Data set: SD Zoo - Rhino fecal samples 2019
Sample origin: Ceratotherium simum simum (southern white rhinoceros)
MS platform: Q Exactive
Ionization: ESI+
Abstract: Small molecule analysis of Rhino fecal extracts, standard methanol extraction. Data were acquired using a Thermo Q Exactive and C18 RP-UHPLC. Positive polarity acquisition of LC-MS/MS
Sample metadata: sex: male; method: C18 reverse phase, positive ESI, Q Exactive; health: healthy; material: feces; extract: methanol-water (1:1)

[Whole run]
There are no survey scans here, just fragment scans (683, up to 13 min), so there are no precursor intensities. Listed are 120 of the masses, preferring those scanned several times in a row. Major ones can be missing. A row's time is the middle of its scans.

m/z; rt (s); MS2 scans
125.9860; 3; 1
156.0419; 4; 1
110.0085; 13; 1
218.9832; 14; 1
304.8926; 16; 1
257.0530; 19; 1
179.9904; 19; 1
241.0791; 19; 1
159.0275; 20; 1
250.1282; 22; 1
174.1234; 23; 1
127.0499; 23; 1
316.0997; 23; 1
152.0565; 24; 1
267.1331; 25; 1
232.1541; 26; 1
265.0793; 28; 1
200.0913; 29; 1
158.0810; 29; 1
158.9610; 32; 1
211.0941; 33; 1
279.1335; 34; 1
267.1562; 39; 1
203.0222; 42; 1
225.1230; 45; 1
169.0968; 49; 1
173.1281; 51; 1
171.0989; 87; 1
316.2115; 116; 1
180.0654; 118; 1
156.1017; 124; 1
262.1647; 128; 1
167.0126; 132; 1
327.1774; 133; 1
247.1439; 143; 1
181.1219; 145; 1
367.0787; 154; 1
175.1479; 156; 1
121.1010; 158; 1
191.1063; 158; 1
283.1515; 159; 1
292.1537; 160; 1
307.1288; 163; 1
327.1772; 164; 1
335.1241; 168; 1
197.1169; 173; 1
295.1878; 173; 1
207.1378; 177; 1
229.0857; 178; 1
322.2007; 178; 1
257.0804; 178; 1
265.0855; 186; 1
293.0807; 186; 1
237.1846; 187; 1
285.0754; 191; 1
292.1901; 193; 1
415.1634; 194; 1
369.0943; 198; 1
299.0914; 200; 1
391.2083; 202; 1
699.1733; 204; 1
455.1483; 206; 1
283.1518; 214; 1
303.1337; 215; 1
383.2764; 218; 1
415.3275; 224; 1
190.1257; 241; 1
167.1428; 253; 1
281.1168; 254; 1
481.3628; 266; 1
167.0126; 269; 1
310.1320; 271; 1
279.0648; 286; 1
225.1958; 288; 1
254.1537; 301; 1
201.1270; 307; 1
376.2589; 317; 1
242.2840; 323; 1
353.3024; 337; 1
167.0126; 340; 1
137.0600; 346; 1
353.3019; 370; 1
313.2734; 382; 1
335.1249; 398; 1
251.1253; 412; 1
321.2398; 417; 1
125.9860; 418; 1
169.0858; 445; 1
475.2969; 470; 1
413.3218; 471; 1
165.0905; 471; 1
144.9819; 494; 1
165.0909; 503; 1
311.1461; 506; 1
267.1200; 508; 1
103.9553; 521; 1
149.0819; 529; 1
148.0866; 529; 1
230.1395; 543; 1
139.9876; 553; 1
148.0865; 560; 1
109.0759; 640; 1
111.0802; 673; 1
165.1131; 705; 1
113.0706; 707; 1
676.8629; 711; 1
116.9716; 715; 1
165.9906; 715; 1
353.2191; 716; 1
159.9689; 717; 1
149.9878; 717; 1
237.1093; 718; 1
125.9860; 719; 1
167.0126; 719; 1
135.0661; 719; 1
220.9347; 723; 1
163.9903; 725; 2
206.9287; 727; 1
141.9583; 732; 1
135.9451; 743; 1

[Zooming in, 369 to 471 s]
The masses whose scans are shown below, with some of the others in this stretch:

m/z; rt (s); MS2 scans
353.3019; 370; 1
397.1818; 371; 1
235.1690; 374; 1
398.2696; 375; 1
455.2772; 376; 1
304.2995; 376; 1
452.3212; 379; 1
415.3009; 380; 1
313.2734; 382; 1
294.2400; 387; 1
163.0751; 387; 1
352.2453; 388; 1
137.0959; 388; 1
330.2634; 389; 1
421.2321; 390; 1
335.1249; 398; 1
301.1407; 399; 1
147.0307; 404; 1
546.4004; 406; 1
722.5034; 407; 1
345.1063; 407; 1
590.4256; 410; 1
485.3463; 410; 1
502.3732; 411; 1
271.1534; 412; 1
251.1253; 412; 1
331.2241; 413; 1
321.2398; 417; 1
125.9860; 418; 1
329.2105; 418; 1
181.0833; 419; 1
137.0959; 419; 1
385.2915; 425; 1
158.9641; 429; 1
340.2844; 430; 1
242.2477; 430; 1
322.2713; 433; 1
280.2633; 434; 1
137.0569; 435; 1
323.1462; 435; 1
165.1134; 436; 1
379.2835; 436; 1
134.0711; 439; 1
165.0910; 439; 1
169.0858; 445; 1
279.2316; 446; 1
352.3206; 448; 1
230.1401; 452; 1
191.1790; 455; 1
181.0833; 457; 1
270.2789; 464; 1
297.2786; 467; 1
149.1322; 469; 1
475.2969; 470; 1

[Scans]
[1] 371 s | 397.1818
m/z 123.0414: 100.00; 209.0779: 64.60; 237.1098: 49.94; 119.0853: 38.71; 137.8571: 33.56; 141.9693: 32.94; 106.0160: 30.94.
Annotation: Best ion formula, uncertain: C18H30NaO8+. A better scan would help confirm this.
Candidates for C18H30O8 [M+Na]+, with the chance of each: tetraethyl hexane-1,1,6,6-tetracarboxylate, CCOC(=O)C(CCCCC(C(=O)OCC)C(=O)OCC)C(=O)OCC: 0.31 | none of these: 0.69

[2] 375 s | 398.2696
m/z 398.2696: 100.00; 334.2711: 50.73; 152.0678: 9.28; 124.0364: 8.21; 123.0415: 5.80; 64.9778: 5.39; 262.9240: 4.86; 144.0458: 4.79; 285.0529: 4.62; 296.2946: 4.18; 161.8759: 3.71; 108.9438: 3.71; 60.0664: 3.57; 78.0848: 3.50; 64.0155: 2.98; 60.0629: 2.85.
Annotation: Ion C20H41NNaO3S+, likely [M+Na]+ of C20H41NO3S; structure open. Another ion of the same compound would help confirm this.

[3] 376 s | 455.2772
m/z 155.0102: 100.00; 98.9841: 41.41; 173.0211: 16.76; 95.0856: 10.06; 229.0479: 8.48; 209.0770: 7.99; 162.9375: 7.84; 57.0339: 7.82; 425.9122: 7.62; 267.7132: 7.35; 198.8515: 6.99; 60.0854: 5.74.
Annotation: Fragments: 229.0479 C6H14O7P+, 173.0211 C3H10O6P+, 155.0102 C3H8O5P+, 98.9841 H4O4P+, 95.0856 C7H11+, 57.0339 C3H5O+. Ion C21H44O8P+, likely [M+H]+ of C21H43O8P; structure open. Likely class: Glycerophospholipids.

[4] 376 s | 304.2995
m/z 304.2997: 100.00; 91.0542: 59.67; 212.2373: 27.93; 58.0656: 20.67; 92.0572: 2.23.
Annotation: Benzododecinium, CCCCCCCCCCCC[N+](C)(C)Cc1ccccc1 or a close isomer (C21H38N, [M]+). Likely class: Benzene and substituted derivatives.

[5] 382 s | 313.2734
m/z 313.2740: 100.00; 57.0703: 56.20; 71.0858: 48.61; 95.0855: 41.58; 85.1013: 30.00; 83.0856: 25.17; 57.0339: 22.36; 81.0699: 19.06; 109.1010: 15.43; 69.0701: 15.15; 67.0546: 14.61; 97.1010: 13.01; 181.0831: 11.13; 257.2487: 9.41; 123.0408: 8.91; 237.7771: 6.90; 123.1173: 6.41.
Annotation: Assigned product ions: 95.0855 C7H11+, 85.1013 C6H13+, 71.0858 C5H11+, 57.0703 C4H9+. A weak lead: MG 16:0, C19H38O4, [M+H-H2O]+.

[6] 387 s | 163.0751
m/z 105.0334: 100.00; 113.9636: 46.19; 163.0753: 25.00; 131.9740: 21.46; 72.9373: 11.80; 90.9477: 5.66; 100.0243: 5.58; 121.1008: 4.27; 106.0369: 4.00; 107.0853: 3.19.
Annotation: The ion is C10H11O2+. May be an in-source fragment.

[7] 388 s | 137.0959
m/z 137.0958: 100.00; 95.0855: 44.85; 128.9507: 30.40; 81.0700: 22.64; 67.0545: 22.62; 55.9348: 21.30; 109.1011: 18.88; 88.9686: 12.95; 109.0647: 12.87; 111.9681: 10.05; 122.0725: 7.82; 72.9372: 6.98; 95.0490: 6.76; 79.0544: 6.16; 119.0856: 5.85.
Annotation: Fragments: 95.0855 C7H11+, 81.0700 C6H9+. The ion is C9H13O+.

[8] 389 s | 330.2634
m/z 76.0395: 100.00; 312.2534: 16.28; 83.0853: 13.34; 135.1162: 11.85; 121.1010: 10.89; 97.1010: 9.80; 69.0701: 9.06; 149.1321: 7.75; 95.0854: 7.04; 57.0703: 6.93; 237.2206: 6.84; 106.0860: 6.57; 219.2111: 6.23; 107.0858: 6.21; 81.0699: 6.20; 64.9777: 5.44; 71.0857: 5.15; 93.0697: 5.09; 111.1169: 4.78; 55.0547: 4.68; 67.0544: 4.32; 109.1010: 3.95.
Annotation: Peaks explained: 312.2534 C18H34NO3+, 76.0395 C2H6NO2+. 3-hydroxyhexadecanoyl glycine, C18H35NO4, [M+H]+, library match (level 2). SMILES CCCCCCCCCCCCCC(O)CC(=O)NCC(=O)O Branching and double-bond position are not determined by this spectrum. Compound class: Carboxylic acids and derivatives.

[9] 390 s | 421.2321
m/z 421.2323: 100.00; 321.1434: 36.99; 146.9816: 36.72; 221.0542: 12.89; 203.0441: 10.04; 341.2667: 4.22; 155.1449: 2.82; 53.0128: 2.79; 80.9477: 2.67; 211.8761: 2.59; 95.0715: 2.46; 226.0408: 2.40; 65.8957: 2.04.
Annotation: Assigned product ions: 321.1434 C12H27NaO6P+, 146.9816 C2H5NaO4P+. Ion C18H39NaO7P+, likely [M+Na]+ of C18H39O7P; structure open. Likely class: Organic phosphoric acids and derivatives.
Candidates for C18H39O7P [M+Na]+, with the chance of each: Tri(butoxyethyl)phosphate, CCCCOCCOP(=O)(OCCOCCCC)OCCOCCCC: 0.17 | none of these: 0.83

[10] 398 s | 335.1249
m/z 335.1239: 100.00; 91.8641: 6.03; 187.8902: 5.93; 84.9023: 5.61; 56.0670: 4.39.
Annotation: Best ion formula, uncertain: C19H20NaO4+. A better scan would help confirm this.

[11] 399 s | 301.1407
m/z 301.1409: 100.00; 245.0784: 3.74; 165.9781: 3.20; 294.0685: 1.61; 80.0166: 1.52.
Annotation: Precursor loses C4H8 to 245.0784. Best ion formula, uncertain: C16H22NaO4+.

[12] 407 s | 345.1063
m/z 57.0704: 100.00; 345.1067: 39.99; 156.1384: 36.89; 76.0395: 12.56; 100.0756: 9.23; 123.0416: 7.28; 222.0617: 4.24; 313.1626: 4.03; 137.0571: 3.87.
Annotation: By mass alone: 100.0756 C5H10NO+, 76.0395 C2H6NO2+. Formula: undetermined. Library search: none.

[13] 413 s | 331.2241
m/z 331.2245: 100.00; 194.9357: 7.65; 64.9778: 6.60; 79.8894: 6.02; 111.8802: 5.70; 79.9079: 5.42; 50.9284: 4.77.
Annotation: Best ion formula, uncertain: C19H32NaO3+. Another ion of the same compound would help confirm this.

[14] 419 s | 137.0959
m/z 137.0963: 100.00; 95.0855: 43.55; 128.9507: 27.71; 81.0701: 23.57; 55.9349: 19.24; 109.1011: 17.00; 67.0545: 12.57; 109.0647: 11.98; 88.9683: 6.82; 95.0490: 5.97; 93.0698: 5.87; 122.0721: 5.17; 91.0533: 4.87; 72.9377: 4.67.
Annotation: Assigned product ions: 109.1011 C8H13+, 95.0855 C7H11+, 81.0701 C6H9+, 67.0545 C5H7+. The ion is C9H13O+.

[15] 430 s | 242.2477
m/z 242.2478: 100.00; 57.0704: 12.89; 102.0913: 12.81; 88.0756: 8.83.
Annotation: Assigned product ions: 102.0913 C5H12NO+, 88.0756 C4H10NO+, 57.0704 C4H9+. Ion C15H32NO+, likely [M+H]+ of C15H31NO; structure open.
Candidates for C15H31NO [M+H]+, with the chance of each: N-tridecylacetamide, CCCCCCCCCCCCCNC(C)=O: 0.35 | octapinol, CCCC(CCC)CC1CCN(CCO)CC1: 0.08 | none of these: 0.57

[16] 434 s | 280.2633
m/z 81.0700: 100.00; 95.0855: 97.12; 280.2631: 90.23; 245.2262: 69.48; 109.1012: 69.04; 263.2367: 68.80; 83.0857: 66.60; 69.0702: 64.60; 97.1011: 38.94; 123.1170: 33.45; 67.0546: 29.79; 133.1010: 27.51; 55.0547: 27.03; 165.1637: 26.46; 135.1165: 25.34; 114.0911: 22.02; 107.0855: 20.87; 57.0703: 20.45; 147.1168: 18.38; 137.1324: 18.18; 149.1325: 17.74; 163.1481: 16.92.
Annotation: Precursor loses NH3 to 263.2367, H2O + NH3 to 245.2262. Peaks explained: 245.2262 C18H29+, 109.1012 C8H13+, 95.0855 C7H11+, 81.0700 C6H9+. A weak lead: FA 18:2 amide, C18H33NO, [M+H]+.

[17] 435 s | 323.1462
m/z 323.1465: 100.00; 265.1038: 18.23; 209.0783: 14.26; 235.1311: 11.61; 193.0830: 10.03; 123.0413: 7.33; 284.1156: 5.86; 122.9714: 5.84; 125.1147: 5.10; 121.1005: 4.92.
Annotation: Peaks explained: 265.1038 C12H18NaO5+, 209.0783 C9H14NaO4+. Ion C15H24NaO6+, likely [M+Na]+ of C15H24O6; structure open.
Candidates for C15H24O6 [M+Na]+, with the chance of each: C=CCOC1C(C2COC(C)(C)O2)OC2OC(C)(C)OC21: 0.06 | C=CCC1(O)C(C2COC(C)(C)O2)OC2OC(C)(C)OC21: 0.06 | C=CC1(O)C2OC(C)(C)OC2OC1(C)C1COC(C)(C)O1: 0.03 | none of these: 0.85

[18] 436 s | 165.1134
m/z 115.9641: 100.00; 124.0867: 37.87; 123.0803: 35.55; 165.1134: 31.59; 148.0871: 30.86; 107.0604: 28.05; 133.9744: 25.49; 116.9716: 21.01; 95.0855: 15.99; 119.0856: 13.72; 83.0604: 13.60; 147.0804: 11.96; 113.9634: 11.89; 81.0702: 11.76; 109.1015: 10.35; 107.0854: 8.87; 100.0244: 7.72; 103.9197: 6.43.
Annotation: Precursor loses NH3 to 148.0871. Peaks explained: 148.0871 C8H10N3+, 124.0867 C6H10N3+, 107.0604 C6H7N2+, 83.0604 C4H7N2+. Best ion formula, uncertain: C8H13N4+.

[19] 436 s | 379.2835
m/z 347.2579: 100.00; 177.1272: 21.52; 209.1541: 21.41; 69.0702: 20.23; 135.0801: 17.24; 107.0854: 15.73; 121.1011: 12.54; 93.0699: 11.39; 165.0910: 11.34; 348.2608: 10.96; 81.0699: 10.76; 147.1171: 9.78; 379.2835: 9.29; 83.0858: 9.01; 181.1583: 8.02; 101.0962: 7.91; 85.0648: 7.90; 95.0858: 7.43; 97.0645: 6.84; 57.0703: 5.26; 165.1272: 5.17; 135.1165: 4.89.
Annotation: Precursor loses CH4O to 347.2579. Fragment formulas: 347.2579 C22H35O3+, 209.1541 C13H21O2+, 177.1272 C12H17O+, 135.0801 C9H11O+, 107.0854 C8H11+, 69.0702 C5H9+. Ion C23H39O4+, likely [M+H]+ of C23H38O4; structure open.

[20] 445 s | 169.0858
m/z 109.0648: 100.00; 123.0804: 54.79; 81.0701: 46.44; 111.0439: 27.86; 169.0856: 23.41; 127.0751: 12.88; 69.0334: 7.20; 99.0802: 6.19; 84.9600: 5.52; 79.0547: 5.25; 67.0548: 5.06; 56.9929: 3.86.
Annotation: Peaks explained: 123.0804 C8H11O+, 109.0648 C7H9O+, 81.0701 C6H9+. Ion C9H13O3+, likely [M+H]+ of C9H12O3; structure open.
Candidates for C9H12O3 [M+H]+, with the chance of each: 3-methyl-2-(3-oxobutyl)-2H-furan-5-one, CC(=O)CCC1OC(=O)C=C1C: 0.18 | 3,5-dimethyl-5-(2-oxopropyl)furan-2-one, CC(=O)CC1(C)C=C(C)C(=O)O1: 0.14 | CC(=O)CCC1=C(C)COC1=O (in silico): 0.07 | CC(=O)CC1OC(=O)C(C)=C1C (in silico): 0.03 | none of these: 0.58

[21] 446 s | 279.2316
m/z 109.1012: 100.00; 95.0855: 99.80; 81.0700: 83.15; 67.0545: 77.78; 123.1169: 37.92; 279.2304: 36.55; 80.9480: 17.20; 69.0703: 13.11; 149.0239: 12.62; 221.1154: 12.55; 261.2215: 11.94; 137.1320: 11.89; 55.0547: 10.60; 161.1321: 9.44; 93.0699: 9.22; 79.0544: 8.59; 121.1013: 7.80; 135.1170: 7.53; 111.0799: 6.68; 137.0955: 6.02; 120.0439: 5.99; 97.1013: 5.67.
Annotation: Fragments: 109.1012 C8H13+, 95.0855 C7H11+, 81.0700 C6H9+, 67.0545 C5H7+. The ion is C18H31O2+. Likely class: Fatty Acyls.

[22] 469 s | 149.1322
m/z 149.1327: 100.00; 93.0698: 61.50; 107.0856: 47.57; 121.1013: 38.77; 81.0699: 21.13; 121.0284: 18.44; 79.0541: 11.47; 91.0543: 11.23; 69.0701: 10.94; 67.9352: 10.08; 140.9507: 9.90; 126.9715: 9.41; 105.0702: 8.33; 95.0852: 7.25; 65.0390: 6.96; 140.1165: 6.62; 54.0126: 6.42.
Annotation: The ion is C11H17+.

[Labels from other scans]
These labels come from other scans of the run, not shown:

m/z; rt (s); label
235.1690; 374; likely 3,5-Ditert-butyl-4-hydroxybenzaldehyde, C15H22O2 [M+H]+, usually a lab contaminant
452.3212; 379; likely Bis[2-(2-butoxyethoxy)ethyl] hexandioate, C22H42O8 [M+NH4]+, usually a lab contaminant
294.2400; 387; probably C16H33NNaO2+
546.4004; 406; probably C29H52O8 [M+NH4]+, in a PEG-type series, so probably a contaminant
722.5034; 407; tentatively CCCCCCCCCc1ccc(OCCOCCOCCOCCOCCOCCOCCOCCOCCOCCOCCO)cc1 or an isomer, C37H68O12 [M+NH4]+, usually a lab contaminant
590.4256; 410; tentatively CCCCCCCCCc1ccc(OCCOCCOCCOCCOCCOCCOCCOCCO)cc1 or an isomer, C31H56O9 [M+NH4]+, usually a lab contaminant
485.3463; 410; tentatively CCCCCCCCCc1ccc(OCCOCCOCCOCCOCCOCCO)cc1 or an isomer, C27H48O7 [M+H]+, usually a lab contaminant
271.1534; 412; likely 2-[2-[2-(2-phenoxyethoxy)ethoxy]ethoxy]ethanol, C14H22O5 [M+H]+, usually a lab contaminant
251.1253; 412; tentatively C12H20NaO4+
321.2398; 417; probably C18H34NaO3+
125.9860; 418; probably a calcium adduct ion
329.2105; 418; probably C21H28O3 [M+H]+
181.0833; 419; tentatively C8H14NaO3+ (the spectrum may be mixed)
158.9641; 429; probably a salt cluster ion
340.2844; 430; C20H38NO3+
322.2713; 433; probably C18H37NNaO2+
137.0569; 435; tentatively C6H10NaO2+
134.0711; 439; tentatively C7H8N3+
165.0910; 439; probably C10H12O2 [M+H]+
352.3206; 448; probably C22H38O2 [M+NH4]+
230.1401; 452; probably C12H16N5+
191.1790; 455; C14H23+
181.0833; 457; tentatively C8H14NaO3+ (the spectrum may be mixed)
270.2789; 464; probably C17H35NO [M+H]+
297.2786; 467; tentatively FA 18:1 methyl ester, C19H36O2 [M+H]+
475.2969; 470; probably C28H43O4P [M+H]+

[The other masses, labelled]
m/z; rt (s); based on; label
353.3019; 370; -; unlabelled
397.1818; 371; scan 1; tentatively C18H30NaO8+
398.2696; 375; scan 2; probably C20H41NO3S [M+Na]+
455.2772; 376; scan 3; probably C21H43O8P [M+H]+
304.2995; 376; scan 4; Benzododecinium or an isomer, C21H38N [M]+, usually a lab contaminant
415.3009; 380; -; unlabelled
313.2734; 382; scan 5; tentatively MG 16:0, C19H38O4 [M+H-H2O]+
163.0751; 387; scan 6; C10H11O2+
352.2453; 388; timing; probably [M+Na]+ of the molecule that gives 330.2634 (putatively 3-hydroxyhexadecanoyl glycine or an isomer)
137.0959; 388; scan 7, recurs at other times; C9H13O+ (perhaps background, or a peak's tail)
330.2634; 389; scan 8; putatively 3-hydroxyhexadecanoyl glycine or an isomer, C18H35NO4 [M+H]+
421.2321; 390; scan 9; probably C18H39O7P [M+Na]+
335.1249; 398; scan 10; tentatively C19H20NaO4+
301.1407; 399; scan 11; tentatively C16H22NaO4+
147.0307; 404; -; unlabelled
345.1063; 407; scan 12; unlabelled
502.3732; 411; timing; probably [M+NH4]+ of the molecule that gives 485.3463 (tentatively CCCCCCCCCc1ccc(OCCOCCOCCOCCOCCOCCO)cc1 or an isomer), usually a lab contaminant
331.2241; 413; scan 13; tentatively C19H32NaO3+
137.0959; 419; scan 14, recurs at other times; C9H13O+ (perhaps background, or a peak's tail)
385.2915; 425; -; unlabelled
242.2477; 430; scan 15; probably C15H31NO [M+H]+
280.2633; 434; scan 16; tentatively FA 18:2 amide, C18H33NO [M+H]+
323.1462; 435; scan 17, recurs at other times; probably C15H24O6 [M+Na]+ (perhaps background, or a peak's tail)
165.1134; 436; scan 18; tentatively C8H13N4+
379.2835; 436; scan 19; probably C23H38O4 [M+H]+
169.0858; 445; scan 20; probably C9H12O3 [M+H]+
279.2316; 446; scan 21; C18H31O2+
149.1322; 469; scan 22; C11H17+

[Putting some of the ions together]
- At 389 s, 2 masses probably come from one molecule, putatively 3-hydroxyhexadecanoyl glycine or an isomer (C18H35NO4): 330.2634 [M+H]+ and 352.2453 [M+Na]+.
- At 410 s, 2 masses probably come from one molecule, tentatively CCCCCCCCCc1ccc(OCCOCCOCCOCCOCCOCCO)cc1 or an isomer (C27H48O7), usually a lab contaminant: 485.3463 [M+H]+ and 502.3732 [M+NH4]+.